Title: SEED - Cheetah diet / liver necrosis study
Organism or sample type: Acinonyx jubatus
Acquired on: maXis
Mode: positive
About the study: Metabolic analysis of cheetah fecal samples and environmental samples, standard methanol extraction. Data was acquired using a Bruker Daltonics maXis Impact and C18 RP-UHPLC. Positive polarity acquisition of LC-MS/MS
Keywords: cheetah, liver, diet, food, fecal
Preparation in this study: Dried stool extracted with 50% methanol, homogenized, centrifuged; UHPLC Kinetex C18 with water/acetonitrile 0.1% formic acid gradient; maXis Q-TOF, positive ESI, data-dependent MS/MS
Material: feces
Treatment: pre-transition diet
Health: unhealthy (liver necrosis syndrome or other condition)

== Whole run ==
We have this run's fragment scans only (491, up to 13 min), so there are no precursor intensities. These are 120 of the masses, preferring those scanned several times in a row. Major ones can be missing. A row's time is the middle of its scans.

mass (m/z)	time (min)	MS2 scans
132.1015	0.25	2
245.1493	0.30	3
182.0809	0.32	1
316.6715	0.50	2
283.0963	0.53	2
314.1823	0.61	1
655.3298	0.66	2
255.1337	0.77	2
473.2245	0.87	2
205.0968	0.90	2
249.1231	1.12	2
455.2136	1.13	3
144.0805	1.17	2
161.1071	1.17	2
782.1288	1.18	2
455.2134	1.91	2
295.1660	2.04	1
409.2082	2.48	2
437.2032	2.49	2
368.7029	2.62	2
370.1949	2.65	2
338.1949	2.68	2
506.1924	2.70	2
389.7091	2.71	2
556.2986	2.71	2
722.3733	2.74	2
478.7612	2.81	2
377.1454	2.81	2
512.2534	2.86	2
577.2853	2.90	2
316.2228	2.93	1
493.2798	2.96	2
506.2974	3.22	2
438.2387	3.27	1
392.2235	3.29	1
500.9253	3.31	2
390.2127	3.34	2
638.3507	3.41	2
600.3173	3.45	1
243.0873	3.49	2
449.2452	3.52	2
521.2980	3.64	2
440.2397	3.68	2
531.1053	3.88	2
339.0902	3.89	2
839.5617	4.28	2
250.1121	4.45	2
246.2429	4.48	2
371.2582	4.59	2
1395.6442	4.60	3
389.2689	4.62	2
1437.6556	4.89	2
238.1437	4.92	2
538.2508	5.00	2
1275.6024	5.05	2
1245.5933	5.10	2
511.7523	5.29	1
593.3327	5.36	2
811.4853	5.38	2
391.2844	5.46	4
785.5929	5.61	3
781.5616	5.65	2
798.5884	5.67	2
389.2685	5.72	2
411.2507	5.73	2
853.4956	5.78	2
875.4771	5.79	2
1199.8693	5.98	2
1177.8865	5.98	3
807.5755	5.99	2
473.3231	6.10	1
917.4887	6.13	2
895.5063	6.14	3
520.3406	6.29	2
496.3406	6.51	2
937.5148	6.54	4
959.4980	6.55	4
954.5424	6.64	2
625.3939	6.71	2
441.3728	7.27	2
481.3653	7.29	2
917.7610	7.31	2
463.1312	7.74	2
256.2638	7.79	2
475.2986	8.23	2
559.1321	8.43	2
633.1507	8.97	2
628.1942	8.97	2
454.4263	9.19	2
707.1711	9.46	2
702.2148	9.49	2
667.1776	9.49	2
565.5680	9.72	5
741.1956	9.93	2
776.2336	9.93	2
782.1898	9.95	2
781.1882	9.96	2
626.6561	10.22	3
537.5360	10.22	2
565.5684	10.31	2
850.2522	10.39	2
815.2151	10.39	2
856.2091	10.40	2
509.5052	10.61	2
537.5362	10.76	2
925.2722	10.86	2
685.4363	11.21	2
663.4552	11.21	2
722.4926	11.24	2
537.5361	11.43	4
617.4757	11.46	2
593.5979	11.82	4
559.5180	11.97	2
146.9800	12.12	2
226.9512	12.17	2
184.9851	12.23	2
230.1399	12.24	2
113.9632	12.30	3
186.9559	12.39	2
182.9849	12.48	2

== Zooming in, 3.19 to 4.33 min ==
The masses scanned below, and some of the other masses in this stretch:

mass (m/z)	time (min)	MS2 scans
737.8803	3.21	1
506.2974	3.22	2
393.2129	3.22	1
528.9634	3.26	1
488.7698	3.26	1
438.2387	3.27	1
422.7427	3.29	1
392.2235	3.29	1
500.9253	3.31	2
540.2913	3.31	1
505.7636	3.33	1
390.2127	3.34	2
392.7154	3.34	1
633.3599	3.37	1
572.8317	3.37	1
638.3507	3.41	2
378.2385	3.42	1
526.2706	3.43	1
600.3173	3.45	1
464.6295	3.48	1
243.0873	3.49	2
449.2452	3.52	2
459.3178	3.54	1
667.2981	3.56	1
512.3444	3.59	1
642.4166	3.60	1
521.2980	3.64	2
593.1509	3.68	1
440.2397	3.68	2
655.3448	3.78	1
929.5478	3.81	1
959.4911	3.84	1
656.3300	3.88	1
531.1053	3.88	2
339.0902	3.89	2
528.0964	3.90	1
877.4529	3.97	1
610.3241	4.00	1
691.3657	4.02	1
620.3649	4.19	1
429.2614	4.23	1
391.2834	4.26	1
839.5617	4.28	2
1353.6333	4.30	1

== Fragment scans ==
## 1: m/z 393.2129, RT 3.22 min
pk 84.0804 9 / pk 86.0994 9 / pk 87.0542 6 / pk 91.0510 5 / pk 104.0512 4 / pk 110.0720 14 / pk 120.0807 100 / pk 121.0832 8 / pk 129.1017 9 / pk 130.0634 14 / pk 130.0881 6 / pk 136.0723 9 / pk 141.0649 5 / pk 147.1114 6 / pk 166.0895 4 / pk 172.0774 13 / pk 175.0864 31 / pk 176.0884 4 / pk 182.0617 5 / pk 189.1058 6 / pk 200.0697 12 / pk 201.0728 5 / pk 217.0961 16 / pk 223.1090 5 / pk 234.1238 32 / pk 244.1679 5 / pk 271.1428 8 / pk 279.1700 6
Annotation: Tentatively Asn-Phe-Leu, CC(C)CC(NC(=O)C(Cc1ccccc1)NC(=O)C(N)CC(N)=O)C(=O)O or a related isomer (C19H28N4O5, [M+H]+). Confidence 0.52. Likely class: Polypeptides.
Assigned peaks:
84.0804: C5H10N+
87.0542: C3H7N2O+
91.0510: C2H7N2O2+
110.0720: C5H8N3+
120.0807: C8H10N+
129.1017: C6H13N2O+
136.0723: C3H10N3O3+
141.0649: C6H9N2O2+
175.0864: C10H11N2O+
200.0697: C12H10NO2+ (loss of C7H19N3O3)
217.0961: C12H13N2O2+ (loss of C7H16N2O3)
234.1238: C12H16N3O2+ (loss of C7H13NO3)
271.1428: C16H19N2O2+ (loss of C3H10N2O3)
279.1700: C15H23N2O3+ (loss of C4H6N2O2)
Chance of each structure for C19H28N4O5 [M+H]+:
Asn-Phe-Leu, CC(C)CC(NC(=O)C(Cc1ccccc1)NC(=O)C(N)CC(N)=O)C(=O)O 0.32
Asn-Phe-Ile, CCC(C)C(NC(=O)C(Cc1ccccc1)NC(=O)C(N)CC(N)=O)C(=O)O 0.09
other 0.59

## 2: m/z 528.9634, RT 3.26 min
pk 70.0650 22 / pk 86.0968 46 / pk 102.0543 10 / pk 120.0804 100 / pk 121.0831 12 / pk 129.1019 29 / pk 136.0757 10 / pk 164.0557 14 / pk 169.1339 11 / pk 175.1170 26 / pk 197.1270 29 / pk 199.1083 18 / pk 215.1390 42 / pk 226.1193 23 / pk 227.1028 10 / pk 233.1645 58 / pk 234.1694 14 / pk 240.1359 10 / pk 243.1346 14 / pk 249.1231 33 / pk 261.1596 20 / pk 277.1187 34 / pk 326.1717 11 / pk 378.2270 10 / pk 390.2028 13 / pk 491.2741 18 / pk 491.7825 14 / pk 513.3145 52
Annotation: Small ions: 169.1339 C9H17N2O+, 136.0757 C8H10NO+, 120.0804 C8H10N+, 102.0543 C4H8NO2+, 86.0968 C5H12N+, 70.0650 C4H8N+. Commonly read as 120.0804 (phenylalanine immonium), 86.0968 (leucine or isoleucine immonium), 70.0650 (proline immonium), though other structures fit.

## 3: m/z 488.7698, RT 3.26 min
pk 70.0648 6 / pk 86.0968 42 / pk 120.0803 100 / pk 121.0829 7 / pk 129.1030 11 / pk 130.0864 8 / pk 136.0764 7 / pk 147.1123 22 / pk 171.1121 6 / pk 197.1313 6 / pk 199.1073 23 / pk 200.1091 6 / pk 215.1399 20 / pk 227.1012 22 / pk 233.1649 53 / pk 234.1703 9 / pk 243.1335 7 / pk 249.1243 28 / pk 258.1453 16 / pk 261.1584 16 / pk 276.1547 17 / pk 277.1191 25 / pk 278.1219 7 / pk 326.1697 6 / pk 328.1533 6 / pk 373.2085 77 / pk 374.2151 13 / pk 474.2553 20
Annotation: Small ions: 147.1123 C6H15N2O2+, 130.0864 C6H12NO2+, 120.0803 C8H10N+, 86.0968 C5H12N+, 70.0648 C4H8N+. Commonly read as 120.0803 (phenylalanine immonium), 86.0968 (leucine or isoleucine immonium), though other structures fit.

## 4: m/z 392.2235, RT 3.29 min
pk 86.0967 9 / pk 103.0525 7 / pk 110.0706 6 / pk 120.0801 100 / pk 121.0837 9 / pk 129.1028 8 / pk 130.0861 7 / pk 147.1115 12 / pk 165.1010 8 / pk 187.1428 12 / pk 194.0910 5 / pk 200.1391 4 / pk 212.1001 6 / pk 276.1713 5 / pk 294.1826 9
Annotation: Small ions: 130.0861 C6H12NO2+, 120.0801 C8H10N+, 110.0706 C5H8N3+, 86.0967 C5H12N+. Commonly read as 120.0801 (phenylalanine immonium), though other structures fit.

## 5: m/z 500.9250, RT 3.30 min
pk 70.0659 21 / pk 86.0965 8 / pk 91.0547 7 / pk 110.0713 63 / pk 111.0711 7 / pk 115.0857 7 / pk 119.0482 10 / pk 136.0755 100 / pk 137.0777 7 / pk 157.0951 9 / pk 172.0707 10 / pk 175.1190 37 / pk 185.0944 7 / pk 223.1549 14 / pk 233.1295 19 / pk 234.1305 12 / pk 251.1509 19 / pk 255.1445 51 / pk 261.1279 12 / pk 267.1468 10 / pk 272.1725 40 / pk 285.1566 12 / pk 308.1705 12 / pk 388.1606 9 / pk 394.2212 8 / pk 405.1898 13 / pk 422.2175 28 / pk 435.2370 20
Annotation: Small ions: 172.0707 C6H10N3O3+, 136.0755 C8H10NO+, 115.0857 C5H11N2O+, 91.0547 C7H7+, 86.0965 C5H12N+. Commonly read as 136.0755 (tyrosine immonium), though other structures fit.

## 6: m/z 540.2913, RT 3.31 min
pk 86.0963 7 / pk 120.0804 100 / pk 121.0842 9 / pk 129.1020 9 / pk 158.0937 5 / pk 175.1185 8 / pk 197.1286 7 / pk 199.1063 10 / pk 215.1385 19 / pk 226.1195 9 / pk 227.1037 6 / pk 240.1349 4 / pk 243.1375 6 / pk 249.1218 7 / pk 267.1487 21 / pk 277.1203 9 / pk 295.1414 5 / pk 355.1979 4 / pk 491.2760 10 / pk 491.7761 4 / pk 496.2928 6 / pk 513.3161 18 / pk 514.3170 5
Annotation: Small ions: 129.1020 C6H13N2O+, 120.0804 C8H10N+, 86.0963 C5H12N+. Commonly read as 120.0804 (phenylalanine immonium), though other structures fit.

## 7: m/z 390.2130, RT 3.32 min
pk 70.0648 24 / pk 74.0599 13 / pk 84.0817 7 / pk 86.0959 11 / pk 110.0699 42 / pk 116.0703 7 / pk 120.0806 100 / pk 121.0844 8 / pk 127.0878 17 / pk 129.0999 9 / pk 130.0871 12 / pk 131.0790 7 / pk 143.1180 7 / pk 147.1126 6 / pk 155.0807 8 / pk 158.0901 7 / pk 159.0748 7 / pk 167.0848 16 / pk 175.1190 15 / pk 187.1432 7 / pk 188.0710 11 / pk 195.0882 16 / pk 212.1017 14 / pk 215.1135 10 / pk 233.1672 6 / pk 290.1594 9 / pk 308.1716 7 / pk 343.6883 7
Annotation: Small ions: 147.1126 C6H15N2O2+, 143.1180 C7H15N2O+, 120.0806 C8H10N+, 116.0703 C5H10NO2+, 86.0959 C5H12N+, 74.0599 C3H8NO+, 70.0648 C4H8N+. Commonly read as 120.0806 (phenylalanine immonium), 70.0648 (proline immonium), though other structures fit.

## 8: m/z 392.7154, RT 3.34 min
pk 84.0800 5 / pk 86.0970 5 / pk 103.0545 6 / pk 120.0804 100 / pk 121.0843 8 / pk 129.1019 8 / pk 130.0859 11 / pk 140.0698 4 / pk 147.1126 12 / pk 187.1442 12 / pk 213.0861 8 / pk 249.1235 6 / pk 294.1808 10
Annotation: Small ions: 147.1126 C6H15N2O2+, 130.0859 C6H12NO2+, 129.1019 C6H13N2O+, 120.0804 C8H10N+, 103.0545 C8H7+, 86.0970 C5H12N+, 84.0800 C5H10N+. Commonly read as 120.0804 (phenylalanine immonium), though other structures fit.

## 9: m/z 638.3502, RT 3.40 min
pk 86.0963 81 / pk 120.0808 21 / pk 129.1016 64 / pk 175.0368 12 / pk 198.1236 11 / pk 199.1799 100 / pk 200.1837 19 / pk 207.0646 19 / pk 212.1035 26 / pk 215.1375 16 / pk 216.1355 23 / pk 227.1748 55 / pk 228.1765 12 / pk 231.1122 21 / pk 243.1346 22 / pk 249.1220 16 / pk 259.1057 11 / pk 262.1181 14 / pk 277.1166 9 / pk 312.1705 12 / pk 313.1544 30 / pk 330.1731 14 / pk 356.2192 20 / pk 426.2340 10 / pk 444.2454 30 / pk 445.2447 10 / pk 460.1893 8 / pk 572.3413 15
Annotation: Small ions: 120.0808 C8H10N+, 86.0963 C5H12N+. Commonly read as 120.0808 (phenylalanine immonium), 86.0963 (leucine or isoleucine immonium), though other structures fit.

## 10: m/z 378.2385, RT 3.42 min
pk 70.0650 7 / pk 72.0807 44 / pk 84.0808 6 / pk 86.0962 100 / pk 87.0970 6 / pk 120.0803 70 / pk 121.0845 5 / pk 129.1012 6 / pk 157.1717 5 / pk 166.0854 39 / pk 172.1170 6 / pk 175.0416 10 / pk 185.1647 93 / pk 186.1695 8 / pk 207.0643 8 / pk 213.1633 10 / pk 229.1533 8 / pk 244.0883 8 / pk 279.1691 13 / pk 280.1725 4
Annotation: Likely formula C20H31N3O4 ([M+H]+, ion C20H32N3O4+). Confidence 0.99.
Assigned peaks:
70.0650: C4H8N+
72.0807: C4H10N+
84.0808: C5H10N+
86.0962: C5H12N+
120.0803: C8H10N+
129.1012: C6H13N2O+
166.0854: C9H12NO2+
185.1647: C10H21N2O+ (loss of C10H11NO3)
207.0643: C11H11O4+ (loss of C9H21N3)
213.1633: C16H21+ (loss of C4H11N3O4)
229.1533: C11H21N2O3+ (loss of C9H11NO)
279.1691: C15H23N2O3+ (loss of C5H9NO)
Chance of each structure for C20H31N3O4 [M+H]+:
Val-Leu-Phe, CC(C)CC(NC(=O)C(N)C(C)C)C(=O)NC(Cc1ccccc1)C(=O)O 0.19
Val-Ile-Phe, CCC(C)C(NC(=O)C(N)C(C)C)C(=O)NC(Cc1ccccc1)C(=O)O 0.08
other 0.73

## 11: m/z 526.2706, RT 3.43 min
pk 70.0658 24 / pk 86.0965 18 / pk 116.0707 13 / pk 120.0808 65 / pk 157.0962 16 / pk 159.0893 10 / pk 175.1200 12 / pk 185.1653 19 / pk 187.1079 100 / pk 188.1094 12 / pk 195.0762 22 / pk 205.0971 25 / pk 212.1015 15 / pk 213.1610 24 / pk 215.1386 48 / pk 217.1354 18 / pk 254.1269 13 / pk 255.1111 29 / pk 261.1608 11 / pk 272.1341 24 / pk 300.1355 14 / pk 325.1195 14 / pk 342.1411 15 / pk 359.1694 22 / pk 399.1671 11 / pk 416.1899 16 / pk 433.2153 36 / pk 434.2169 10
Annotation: Small ions: 120.0808 C8H10N+, 116.0707 C5H10NO2+, 86.0965 C5H12N+, 70.0658 C4H8N+. Commonly read as 120.0808 (phenylalanine immonium), 86.0965 (leucine or isoleucine immonium), 70.0658 (proline immonium), though other structures fit.

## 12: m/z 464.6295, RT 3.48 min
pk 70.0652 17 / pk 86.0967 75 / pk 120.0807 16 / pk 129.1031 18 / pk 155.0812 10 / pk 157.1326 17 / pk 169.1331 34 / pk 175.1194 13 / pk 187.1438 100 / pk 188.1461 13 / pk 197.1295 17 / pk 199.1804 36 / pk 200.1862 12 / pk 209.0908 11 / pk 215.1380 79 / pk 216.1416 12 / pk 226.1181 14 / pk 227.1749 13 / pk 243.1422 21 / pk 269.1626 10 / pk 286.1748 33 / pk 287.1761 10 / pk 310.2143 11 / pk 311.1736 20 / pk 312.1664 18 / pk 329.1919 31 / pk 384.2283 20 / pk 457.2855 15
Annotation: Small ions: 155.0812 C7H11N2O2+, 120.0807 C8H10N+, 86.0967 C5H12N+, 70.0652 C4H8N+. Commonly read as 120.0807 (phenylalanine immonium), 86.0967 (leucine or isoleucine immonium), 70.0652 (proline immonium), though other structures fit.

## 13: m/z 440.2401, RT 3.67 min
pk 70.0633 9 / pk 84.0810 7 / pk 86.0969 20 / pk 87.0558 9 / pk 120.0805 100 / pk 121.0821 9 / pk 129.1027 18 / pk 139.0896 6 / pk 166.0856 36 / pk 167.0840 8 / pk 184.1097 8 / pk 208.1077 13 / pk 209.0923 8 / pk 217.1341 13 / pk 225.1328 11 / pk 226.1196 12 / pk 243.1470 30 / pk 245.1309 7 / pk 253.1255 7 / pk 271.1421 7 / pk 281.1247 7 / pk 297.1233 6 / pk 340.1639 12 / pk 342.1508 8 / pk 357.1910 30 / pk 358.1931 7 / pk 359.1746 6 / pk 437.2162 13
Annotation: Small ions: 129.1027 C6H13N2O+, 120.0805 C8H10N+, 87.0558 C3H7N2O+, 86.0969 C5H12N+, 84.0810 C5H10N+. Commonly read as 120.0805 (phenylalanine immonium), 86.0969 (leucine or isoleucine immonium), though other structures fit.

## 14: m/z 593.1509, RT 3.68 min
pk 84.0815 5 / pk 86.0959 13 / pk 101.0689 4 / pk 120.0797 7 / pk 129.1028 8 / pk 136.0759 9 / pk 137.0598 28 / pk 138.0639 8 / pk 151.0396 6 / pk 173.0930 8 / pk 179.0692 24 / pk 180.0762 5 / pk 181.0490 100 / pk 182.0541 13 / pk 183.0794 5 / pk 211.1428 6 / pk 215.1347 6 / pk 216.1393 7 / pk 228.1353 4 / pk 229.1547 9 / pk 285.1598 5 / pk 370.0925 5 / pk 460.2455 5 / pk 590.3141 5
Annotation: Small ions: 137.0598 C8H9O2+, 136.0759 C8H10NO+, 129.1028 C6H13N2O+, 86.0959 C5H12N+.

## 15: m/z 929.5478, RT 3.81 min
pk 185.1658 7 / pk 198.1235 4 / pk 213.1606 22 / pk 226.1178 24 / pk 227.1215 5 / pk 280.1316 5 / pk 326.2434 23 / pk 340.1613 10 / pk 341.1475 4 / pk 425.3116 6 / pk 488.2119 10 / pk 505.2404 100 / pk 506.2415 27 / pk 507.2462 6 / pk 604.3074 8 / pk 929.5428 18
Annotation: Likely formula C45H72N10O11 ([M+H]+, ion C45H73N10O11+). Confidence 0.74.
Assigned peaks:
198.1235: C9H16N3O2+
226.1178: C10H16N3O3+
326.2434: C17H32N3O3+
604.3074: C28H42N7O8+
929.5428: C45H73N10O11+ (precursor)

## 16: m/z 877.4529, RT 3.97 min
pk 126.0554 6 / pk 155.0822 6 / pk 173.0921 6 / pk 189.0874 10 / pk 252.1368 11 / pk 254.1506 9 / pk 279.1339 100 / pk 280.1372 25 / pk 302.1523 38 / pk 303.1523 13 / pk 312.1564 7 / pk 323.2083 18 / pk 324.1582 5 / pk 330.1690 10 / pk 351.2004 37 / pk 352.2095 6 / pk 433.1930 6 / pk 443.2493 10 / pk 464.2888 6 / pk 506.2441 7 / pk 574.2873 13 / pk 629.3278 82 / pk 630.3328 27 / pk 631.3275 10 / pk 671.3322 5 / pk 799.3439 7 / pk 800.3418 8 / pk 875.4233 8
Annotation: Small ions: 173.0921 C7H13N2O3+, 126.0554 C6H8NO2+.

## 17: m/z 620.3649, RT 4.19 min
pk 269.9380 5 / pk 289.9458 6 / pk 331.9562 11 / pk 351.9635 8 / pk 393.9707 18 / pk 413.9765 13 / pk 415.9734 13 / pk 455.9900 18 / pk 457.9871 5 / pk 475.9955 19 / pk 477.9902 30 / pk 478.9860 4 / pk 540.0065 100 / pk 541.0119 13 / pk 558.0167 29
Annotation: The ion is C31H50N5O8+. A better scan would help confirm this. Some main peaks are unassigned, so the spectrum may be mixed.

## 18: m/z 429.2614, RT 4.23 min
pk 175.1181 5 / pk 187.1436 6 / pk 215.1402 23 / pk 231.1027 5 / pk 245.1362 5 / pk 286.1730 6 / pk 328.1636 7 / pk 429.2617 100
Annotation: Likely 3-alpha-7-beta-12-keto, CC(CCC(=O)O)C1CCC2C3C(O)CC4CC(O)CCC4(C)C3CC(=O)C12C (C24H38O5, [M+Na]+). Another ion of the same compound would help confirm this. Confidence 0.75.
Assigned peaks:
215.1402: C13H20NaO+
245.1362: C10H22NaO5+ (loss of C14H16)
328.1636: C18H25NaO4+•
429.2617: C24H38NaO5+ (precursor)

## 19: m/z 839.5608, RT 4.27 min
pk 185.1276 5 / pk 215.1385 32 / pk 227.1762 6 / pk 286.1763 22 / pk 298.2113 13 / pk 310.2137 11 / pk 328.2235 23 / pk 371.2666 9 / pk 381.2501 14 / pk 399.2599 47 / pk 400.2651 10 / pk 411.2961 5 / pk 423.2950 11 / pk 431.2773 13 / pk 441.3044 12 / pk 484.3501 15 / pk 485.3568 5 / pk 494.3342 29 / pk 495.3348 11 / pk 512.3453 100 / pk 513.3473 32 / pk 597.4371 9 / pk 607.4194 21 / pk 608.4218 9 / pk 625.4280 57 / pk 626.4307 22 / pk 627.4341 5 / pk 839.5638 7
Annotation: Tentative composition C48H80NaO10+. A better scan would help confirm this. Confidence 0.68.
Assigned peaks:
310.2137: C18H30O4+•
399.2599: C18H39O9+
411.2961: C20H43O8+
423.2950: C21H43O8+
441.3044: C21H45O9+
484.3501: C29H49NaO4+•
494.3342: C30H47NaO4+•
512.3453: C30H49NaO5+•
597.4371: C34H61O8+
839.5638: C48H80NaO10+ (precursor)
Chance of each structure for C24H40O5 [2M+Na]+:
cholic acid, CC(CCC(=O)O)C1CCC2C3C(O)CC4CC(O)CCC4(C)C3CC(O)C12C 0.13
3a,4b,12a-Trihydroxy-5b-cholanoic acid, CC(CCC(=O)O)C1CCC2C3CCC4C(O)C(O)CCC4(C)C3CC(O)C12C 0.03
other 0.84

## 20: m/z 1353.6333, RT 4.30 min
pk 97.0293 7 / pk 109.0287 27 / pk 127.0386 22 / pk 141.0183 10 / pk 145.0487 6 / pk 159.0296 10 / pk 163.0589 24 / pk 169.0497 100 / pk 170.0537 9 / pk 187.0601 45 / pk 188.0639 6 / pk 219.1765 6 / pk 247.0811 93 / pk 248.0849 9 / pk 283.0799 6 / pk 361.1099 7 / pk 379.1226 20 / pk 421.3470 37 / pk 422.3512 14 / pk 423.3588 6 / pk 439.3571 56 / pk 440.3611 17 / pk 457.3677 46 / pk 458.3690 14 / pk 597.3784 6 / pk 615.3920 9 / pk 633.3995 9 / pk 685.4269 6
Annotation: Likely formula C63H100O31 ([M+H]+, ion C63H101O31+). Confidence 0.89.
Assigned peaks:
109.0287: C6H5O2+
127.0386: C6H7O3+
141.0183: C6H5O4+
145.0487: C6H9O4+
163.0589: C6H11O5+
169.0497: C8H9O4+
187.0601: C8H11O5+
247.0811: C10H15O7+
283.0799: C13H15O7+
379.1226: C15H23O11+
421.3470: C30H45O+
439.3571: C30H47O2+
457.3677: C30H49O3+
Chance of each structure for C63H100O31 [M+H]+:
CC(=O)OCC1OC(OC2C(O)COC(OC3C(O)C(C)(C)CC4C5=CCC6C7(C)CCC(OC8OC(C(=O)O)C(O)C(O)C8OC8OC(CO)C(O)C(O)C8OC8OC(CO)C(O)C(O)C8O)C(C)(CO)C7CCC6(C)C5(C)CCC43C)C2O)C(O)C(O)C1OC(C)=O (in silico) 0.07
CC(=O)OCC1OC(OC2C(O)COC(OC3C(O)C(C)(C)CC4C5=CCC6C7(C)CCC(OC8OC(C(=O)O)C(O)C(O)C8OC8OC(CO)C(O)C(O)C8OC8OC(CO)C(O)C(O)C8O)C(C)(CO)C7CCC6(C)C5(C)CCC43C)C2O)C(O)C(OC(C)=O)C1O (in silico) 0.05
other 0.88

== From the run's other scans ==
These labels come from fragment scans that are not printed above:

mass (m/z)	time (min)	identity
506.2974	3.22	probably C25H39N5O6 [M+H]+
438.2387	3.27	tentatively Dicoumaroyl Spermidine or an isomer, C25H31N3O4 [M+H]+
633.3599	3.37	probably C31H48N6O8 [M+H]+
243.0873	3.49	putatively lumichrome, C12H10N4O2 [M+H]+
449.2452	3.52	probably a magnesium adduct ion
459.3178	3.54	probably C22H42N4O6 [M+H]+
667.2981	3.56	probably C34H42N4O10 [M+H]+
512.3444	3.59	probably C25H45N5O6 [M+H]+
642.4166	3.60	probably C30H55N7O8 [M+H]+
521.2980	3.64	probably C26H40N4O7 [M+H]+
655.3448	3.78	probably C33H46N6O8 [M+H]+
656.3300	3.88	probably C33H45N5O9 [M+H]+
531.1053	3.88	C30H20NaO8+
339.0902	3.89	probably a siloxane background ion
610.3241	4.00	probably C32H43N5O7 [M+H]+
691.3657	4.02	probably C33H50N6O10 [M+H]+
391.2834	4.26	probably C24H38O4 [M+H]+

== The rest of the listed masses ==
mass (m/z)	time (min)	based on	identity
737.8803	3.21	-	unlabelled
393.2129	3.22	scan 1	tentatively Asn-Phe-Leu or an isomer, C19H28N4O5 [M+H]+
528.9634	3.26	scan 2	unlabelled
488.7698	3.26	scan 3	unlabelled
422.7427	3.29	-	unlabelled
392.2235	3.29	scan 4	unlabelled
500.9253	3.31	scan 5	unlabelled
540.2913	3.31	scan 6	unlabelled
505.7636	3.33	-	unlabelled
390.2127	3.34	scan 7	unlabelled
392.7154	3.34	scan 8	unlabelled
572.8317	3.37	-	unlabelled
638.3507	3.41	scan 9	unlabelled
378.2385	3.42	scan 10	probably C20H31N3O4 [M+H]+
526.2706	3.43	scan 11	unlabelled
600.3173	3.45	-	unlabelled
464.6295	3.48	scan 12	unlabelled
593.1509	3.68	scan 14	unlabelled
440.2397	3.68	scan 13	unlabelled
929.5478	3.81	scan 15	probably C45H72N10O11 [M+H]+
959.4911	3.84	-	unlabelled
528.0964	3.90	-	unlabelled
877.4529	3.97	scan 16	unlabelled
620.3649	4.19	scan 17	probably C31H50N5O8+ (the spectrum may be mixed)
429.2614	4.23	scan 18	likely 3-alpha-7-beta-12-keto, C24H38O5 [M+Na]+
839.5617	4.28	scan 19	tentatively C48H80NaO10+
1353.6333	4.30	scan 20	probably C63H100O31 [M+H]+